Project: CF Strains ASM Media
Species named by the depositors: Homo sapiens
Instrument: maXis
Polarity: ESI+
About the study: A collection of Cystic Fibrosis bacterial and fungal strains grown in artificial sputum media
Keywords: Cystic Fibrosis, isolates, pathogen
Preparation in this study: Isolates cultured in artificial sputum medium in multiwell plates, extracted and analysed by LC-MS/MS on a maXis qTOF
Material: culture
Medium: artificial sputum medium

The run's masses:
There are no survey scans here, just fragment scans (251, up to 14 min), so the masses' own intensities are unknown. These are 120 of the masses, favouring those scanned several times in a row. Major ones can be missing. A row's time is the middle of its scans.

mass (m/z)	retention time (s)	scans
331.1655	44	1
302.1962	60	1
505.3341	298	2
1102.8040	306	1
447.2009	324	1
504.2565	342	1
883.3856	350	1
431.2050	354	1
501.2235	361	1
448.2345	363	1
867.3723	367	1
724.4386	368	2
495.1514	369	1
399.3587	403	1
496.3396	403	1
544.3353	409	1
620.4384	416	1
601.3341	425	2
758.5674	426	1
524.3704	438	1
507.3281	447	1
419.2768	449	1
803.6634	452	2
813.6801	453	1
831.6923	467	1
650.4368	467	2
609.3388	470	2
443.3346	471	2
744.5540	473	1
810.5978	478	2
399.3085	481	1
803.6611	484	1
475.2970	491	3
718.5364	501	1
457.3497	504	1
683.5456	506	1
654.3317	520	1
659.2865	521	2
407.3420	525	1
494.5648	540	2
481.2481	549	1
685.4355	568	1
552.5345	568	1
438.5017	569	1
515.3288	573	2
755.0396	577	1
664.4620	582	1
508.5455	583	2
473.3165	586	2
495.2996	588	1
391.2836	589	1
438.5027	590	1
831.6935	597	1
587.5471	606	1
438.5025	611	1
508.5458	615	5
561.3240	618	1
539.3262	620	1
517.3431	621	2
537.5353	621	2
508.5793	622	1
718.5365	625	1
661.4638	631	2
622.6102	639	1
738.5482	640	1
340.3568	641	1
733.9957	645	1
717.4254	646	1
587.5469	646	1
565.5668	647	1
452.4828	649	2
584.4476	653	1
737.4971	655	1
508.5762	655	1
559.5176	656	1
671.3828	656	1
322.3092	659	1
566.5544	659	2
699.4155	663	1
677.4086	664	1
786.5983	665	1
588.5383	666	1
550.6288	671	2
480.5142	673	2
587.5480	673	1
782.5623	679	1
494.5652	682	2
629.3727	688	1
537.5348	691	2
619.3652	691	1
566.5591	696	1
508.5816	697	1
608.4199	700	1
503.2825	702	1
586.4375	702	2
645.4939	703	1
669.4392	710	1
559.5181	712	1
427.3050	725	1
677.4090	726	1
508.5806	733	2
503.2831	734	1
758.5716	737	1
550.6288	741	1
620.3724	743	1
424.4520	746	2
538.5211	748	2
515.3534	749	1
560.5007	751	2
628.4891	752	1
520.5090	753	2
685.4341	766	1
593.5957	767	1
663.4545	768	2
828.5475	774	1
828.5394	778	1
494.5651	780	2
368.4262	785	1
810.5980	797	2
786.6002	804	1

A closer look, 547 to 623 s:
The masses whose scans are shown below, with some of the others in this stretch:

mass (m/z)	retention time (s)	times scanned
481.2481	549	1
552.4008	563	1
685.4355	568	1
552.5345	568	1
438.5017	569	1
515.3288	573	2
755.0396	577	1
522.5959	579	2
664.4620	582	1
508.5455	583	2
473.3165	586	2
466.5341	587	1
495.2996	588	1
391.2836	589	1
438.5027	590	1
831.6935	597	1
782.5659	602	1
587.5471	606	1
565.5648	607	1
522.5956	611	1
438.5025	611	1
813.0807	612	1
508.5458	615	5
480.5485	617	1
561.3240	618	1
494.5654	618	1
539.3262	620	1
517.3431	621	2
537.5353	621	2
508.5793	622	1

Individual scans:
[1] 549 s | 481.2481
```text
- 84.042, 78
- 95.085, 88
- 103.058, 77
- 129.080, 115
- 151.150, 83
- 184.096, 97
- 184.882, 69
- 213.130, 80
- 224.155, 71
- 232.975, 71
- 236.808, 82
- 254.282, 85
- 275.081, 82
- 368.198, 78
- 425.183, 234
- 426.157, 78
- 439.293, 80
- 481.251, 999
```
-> Losses from the precursor: C4H8 to 425.183. Small ions: 95.085 C7H11+. No confident formula. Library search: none.

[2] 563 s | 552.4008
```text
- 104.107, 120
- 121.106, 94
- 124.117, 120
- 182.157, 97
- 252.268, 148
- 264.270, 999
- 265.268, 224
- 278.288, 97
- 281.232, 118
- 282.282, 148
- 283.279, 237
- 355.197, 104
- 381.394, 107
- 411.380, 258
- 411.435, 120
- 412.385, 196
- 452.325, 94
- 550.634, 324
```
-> Losses from the precursor: C2H8NO4P to 411.380. Ion formula probably C28H59NO7P+. This scan alone may not settle the call. Confidence 0.76.

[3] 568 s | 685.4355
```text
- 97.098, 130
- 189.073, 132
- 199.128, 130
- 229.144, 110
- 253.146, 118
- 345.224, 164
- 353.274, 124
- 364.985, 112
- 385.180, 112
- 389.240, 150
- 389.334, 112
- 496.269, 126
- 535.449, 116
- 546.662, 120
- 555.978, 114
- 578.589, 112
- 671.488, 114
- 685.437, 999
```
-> Composition C42H63NaO4P+; not identified further. This ion alone may not settle the call.

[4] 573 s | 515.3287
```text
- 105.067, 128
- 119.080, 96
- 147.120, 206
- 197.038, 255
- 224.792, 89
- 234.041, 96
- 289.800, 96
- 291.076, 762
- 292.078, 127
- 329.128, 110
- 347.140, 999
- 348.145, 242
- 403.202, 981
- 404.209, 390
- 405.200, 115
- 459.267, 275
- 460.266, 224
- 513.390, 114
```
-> Losses from the precursor: C4H8 to 459.267. Likely formula C31H47O4P ([M+H]+, ion C31H48O4P+). Confidence 0.84.
Chance of each structure for C31H47O4P [M+H]+: CC(=O)CP(=O)(Oc1ccc(C(C)(C)C)cc1C(C)(C)C)Oc1ccc(C(C)(C)C)cc1C(C)(C)C (in silico), p=0.06; CC(C)(C)c1cc2c(c(C(C)(C)C)c1)OP(=O)(O)Oc1c(cc(C(C)(C)C)cc1C(C)(C)C)CCC2, p=0.06; something else, p=0.88

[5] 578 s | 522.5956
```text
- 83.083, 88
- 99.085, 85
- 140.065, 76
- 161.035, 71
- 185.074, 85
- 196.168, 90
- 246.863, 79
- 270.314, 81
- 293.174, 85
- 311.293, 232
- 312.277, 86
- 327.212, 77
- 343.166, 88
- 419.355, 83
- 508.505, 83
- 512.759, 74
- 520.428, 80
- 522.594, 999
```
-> Ion formula probably C36H76N+. This scan alone may not settle the call.

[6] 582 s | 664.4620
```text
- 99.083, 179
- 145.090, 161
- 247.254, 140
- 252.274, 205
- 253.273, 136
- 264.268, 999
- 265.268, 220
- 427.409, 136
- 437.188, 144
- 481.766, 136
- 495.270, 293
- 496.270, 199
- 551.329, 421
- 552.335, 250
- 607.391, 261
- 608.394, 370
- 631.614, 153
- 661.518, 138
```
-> Ion formula probably C42H64O4P+. What was isolated is the M+1 isotope of that ion.

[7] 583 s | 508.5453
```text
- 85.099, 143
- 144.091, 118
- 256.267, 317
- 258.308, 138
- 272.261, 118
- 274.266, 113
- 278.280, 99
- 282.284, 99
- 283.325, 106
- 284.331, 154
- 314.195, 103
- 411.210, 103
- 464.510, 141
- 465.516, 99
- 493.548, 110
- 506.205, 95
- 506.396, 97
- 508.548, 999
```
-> Ion formula probably C34H70NO+. This scan alone may not settle the call.

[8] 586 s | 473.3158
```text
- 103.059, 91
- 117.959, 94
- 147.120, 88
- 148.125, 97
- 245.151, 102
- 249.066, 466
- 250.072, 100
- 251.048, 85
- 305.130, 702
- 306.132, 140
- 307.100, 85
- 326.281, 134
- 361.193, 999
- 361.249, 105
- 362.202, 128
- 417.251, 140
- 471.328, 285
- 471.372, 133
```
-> Losses from the precursor: C4H8 to 417.251. Likely formula C29H45O3P ([M+H]+, ion C29H46O3P+). Confidence 0.85. Class: Benzene and substituted derivatives.
Chance of each structure for C29H45O3P [M+H]+: CC(C)(C)c1ccc(OP(C)(=O)Oc2ccc(C(C)(C)C)cc2C(C)(C)C)c(C(C)(C)C)c1, p=0.25; bis(2,4-ditert-butylphenyl) methyl phosphite, COP(Oc1ccc(C(C)(C)C)cc1C(C)(C)C)Oc1ccc(C(C)(C)C)cc1C(C)(C)C, p=0.14; Cc1cc(C(C)(C)C)c(OP(O)Oc2ccc(C(C)(C)C)cc2C(C)(C)C)c(C(C)(C)C)c1, p=0.11; something else, p=0.50

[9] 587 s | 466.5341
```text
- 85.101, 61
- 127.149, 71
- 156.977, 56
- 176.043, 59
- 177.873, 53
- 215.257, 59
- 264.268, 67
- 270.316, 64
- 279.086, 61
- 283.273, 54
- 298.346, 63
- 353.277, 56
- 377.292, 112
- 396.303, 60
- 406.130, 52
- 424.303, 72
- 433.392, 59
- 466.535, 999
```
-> Ion formula probably C32H68N+.

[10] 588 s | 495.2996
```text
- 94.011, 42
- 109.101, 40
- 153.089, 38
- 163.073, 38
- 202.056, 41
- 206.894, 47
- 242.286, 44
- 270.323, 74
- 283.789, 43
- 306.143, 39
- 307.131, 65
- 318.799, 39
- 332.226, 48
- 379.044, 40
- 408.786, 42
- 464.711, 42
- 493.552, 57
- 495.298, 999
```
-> Elutes with scan 8, and the two masses fit one molecule, C29H45O3P, as [M+H]+ there and [M+Na]+ here. The ion is then C29H45NaO3P+.

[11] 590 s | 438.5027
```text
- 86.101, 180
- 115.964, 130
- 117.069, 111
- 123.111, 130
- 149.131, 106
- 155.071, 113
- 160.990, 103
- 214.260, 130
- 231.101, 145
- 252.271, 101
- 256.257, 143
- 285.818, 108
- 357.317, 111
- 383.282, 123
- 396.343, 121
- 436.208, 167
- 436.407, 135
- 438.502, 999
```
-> Ion formula probably C30H64N+. This scan alone may not settle the call. Much of the strong signal is not assigned to this ion.

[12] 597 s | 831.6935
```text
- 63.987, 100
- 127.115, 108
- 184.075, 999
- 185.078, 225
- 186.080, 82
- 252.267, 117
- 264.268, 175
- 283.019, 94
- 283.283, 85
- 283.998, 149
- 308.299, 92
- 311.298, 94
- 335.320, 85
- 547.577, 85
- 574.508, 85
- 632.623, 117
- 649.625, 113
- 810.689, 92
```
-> Tentatively the lipid SM 42:0;O4 (C47H97N2O8P, [M+H-H2O]+). Confidence 0.57.

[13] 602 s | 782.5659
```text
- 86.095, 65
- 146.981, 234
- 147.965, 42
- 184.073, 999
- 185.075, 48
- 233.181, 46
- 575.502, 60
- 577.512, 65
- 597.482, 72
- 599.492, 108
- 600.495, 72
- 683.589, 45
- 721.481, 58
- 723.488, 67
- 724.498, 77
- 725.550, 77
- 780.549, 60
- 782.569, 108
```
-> Likely the lipid PC 36:4 (C44H80NO8P, [M+H]+). Confidence 0.89.

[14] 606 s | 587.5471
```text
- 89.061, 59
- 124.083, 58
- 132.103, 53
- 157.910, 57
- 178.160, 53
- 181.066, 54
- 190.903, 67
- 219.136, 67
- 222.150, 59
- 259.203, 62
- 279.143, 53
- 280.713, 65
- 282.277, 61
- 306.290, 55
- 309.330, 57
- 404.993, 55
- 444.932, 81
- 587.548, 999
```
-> Composition C36H72N2NaO2+; not identified further. This ion alone may not settle the call.

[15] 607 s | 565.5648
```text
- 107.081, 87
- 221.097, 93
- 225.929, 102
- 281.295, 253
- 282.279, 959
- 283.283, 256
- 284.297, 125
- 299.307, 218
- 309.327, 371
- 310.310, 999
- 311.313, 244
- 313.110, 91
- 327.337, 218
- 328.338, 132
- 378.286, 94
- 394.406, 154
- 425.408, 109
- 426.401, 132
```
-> [M+H]+ of C36H72N2O2; a weak lead is N-[2-(hexadecanoylamino)ethyl]octadecanamide, CCCCCCCCCCCCCCCCCC(=O)NCCNC(=O)CCCCCCCCCCCCCCC or something close to it. This scan alone may not settle the call. Confidence 0.69.

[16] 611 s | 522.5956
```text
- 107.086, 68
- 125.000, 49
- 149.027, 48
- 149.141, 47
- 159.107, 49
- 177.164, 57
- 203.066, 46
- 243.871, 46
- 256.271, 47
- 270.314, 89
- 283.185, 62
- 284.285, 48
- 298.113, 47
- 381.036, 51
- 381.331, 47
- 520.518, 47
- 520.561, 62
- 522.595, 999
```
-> Ion formula probably C36H76N+. This scan alone may not settle the call.

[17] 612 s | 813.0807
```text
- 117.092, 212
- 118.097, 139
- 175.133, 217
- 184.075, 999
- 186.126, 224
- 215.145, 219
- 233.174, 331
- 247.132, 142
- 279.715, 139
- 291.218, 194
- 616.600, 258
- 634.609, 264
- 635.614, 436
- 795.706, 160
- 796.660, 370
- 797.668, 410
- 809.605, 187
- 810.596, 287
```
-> Small ions: 118.097 C4H12N3O+, 117.092 C6H13O2+. No confident formula. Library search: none.

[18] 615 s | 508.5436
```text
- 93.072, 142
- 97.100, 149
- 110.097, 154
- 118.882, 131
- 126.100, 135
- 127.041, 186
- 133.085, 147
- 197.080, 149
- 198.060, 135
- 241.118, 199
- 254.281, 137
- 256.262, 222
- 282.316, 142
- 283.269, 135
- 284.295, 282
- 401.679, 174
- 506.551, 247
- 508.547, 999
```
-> Ion formula probably C34H70NO+. This scan alone may not settle the call.

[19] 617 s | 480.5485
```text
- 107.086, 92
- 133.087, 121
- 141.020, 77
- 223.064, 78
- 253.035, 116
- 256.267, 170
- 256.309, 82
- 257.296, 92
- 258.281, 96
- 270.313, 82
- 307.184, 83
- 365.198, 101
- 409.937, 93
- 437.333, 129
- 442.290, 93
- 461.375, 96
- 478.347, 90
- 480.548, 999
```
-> Ion formula probably C33H70N+. This scan alone may not settle the call.

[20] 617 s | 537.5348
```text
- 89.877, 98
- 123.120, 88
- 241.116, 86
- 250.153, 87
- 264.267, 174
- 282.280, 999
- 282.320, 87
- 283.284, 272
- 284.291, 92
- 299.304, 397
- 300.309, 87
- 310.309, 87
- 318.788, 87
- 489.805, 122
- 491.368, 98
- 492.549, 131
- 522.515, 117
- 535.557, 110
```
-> Ion formula probably C34H69N2O2+. Confidence 0.82. Class: Fatty Acyls.
Chance of each structure for C34H68N2O2 [M+H]+: N-[2-(hexadecanoylamino)ethyl]hexadecanamide, CCCCCCCCCCCCCCCC(=O)NCCNC(=O)CCCCCCCCCCCCCCC, p=0.38; 2-hexyl-N-[2-(2-hexyldecanoylamino)ethyl]decanamide, CCCCCCCCC(CCCCCC)C(=O)NCCNC(=O)C(CCCCCC)CCCCCCCC, p=0.05; N-[4-(tetradecanoylamino)butyl]hexadecanamide, CCCCCCCCCCCCCCCC(=O)NCCCCNC(=O)CCCCCCCCCCCCC, p=0.03; something else, p=0.54

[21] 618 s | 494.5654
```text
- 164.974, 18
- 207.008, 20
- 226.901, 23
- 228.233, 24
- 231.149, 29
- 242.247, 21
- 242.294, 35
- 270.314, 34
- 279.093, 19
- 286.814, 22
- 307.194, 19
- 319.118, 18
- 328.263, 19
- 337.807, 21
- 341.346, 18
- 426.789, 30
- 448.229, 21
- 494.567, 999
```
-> Ion formula probably C34H72N+. This scan alone may not settle the call.

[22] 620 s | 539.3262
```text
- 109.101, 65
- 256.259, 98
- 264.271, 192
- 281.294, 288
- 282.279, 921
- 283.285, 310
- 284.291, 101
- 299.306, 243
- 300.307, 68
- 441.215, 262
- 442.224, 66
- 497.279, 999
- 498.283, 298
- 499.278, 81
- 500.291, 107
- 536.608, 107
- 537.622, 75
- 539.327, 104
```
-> Losses from the precursor: C3H6 to 497.279. Ion formula probably C31H49NaO4P+. This ion alone may not settle the call. Much of the strong signal is not assigned to this ion.

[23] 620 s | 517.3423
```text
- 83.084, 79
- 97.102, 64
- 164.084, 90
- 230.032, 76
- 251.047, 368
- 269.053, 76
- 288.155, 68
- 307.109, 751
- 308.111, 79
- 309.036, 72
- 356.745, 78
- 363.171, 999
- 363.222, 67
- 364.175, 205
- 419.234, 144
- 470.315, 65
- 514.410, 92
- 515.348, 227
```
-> Likely formula C31H49O4P ([M+H]+, ion C31H50O4P+). Confidence 0.89. Class: Organic phosphoric acids and derivatives.
Chance of each structure for C31H49O4P [M+H]+: CC(C)OP(=O)(Oc1ccc(C(C)(C)C)cc1C(C)(C)C)Oc1ccc(C(C)(C)C)cc1C(C)(C)C (in silico), p=0.14; CCCOP(=O)(Oc1ccc(C(C)(C)C)cc1C(C)(C)C)Oc1ccc(C(C)(C)C)cc1C(C)(C)C (in silico), p=0.06; something else, p=0.80

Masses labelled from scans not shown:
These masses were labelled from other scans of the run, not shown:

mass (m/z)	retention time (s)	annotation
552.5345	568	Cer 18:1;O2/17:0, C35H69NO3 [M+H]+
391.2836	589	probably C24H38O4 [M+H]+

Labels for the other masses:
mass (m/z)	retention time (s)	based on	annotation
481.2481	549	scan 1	no label
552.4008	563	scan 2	tentatively C28H59NO7P+
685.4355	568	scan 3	probably C42H63NaO4P+
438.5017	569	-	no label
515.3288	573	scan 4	probably C31H47O4P [M+H]+
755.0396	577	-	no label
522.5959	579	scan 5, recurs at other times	tentatively C36H76N+ (perhaps background, or a peak's tail)
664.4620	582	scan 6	perhaps an isotope peak of C42H64O4P+
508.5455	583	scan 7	tentatively C34H70NO+
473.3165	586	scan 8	probably C29H45O3P [M+H]+
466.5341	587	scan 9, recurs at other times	tentatively C32H68N+ (perhaps background, or a peak's tail)
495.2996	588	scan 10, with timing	probably [M+Na]+ of the molecule that gives 473.3165 (C29H45O3P)
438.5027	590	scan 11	tentatively C30H64N+ (the spectrum may be mixed)
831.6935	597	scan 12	tentatively SM 42:0;O4, C47H97N2O8P [M+H-H2O]+
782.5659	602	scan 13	likely PC 36:4, C44H80NO8P [M+H]+
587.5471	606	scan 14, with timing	probably [M+Na]+ of the molecule that gives 565.5648 (tentatively N-[2-(hexadecanoylamino)ethyl]octadecanamide or an isomer), usually a lab contaminant
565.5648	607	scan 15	tentatively N-[2-(hexadecanoylamino)ethyl]octadecanamide or an isomer, C36H72N2O2 [M+H]+, usually a lab contaminant
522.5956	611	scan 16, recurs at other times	tentatively C36H76N+ (perhaps background, or a peak's tail)
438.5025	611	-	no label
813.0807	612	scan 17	no label
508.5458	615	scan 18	tentatively C34H70NO+
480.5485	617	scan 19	tentatively C33H70N+
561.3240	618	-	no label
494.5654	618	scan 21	tentatively C34H72N+
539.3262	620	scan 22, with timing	probably [M+Na]+ of the molecule that gives 517.3431 (C31H49O4P)
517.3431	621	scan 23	probably C31H49O4P [M+H]+
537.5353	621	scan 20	tentatively C34H69N2O2+
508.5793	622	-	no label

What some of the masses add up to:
- At 586 s, 2 masses probably come from one molecule, C29H45O3P: 473.3165 [M+H]+ and 495.2996 [M+Na]+.
- At 607 s, 2 masses probably come from one molecule, tentatively N-[2-(hexadecanoylamino)ethyl]octadecanamide or an isomer (C36H72N2O2), usually a lab contaminant: 565.5648 [M+H]+ and 587.5471 [M+Na]+.
- At 621 s, 2 masses probably come from one molecule, C31H49O4P: 517.3431 [M+H]+ and 539.3262 [M+Na]+.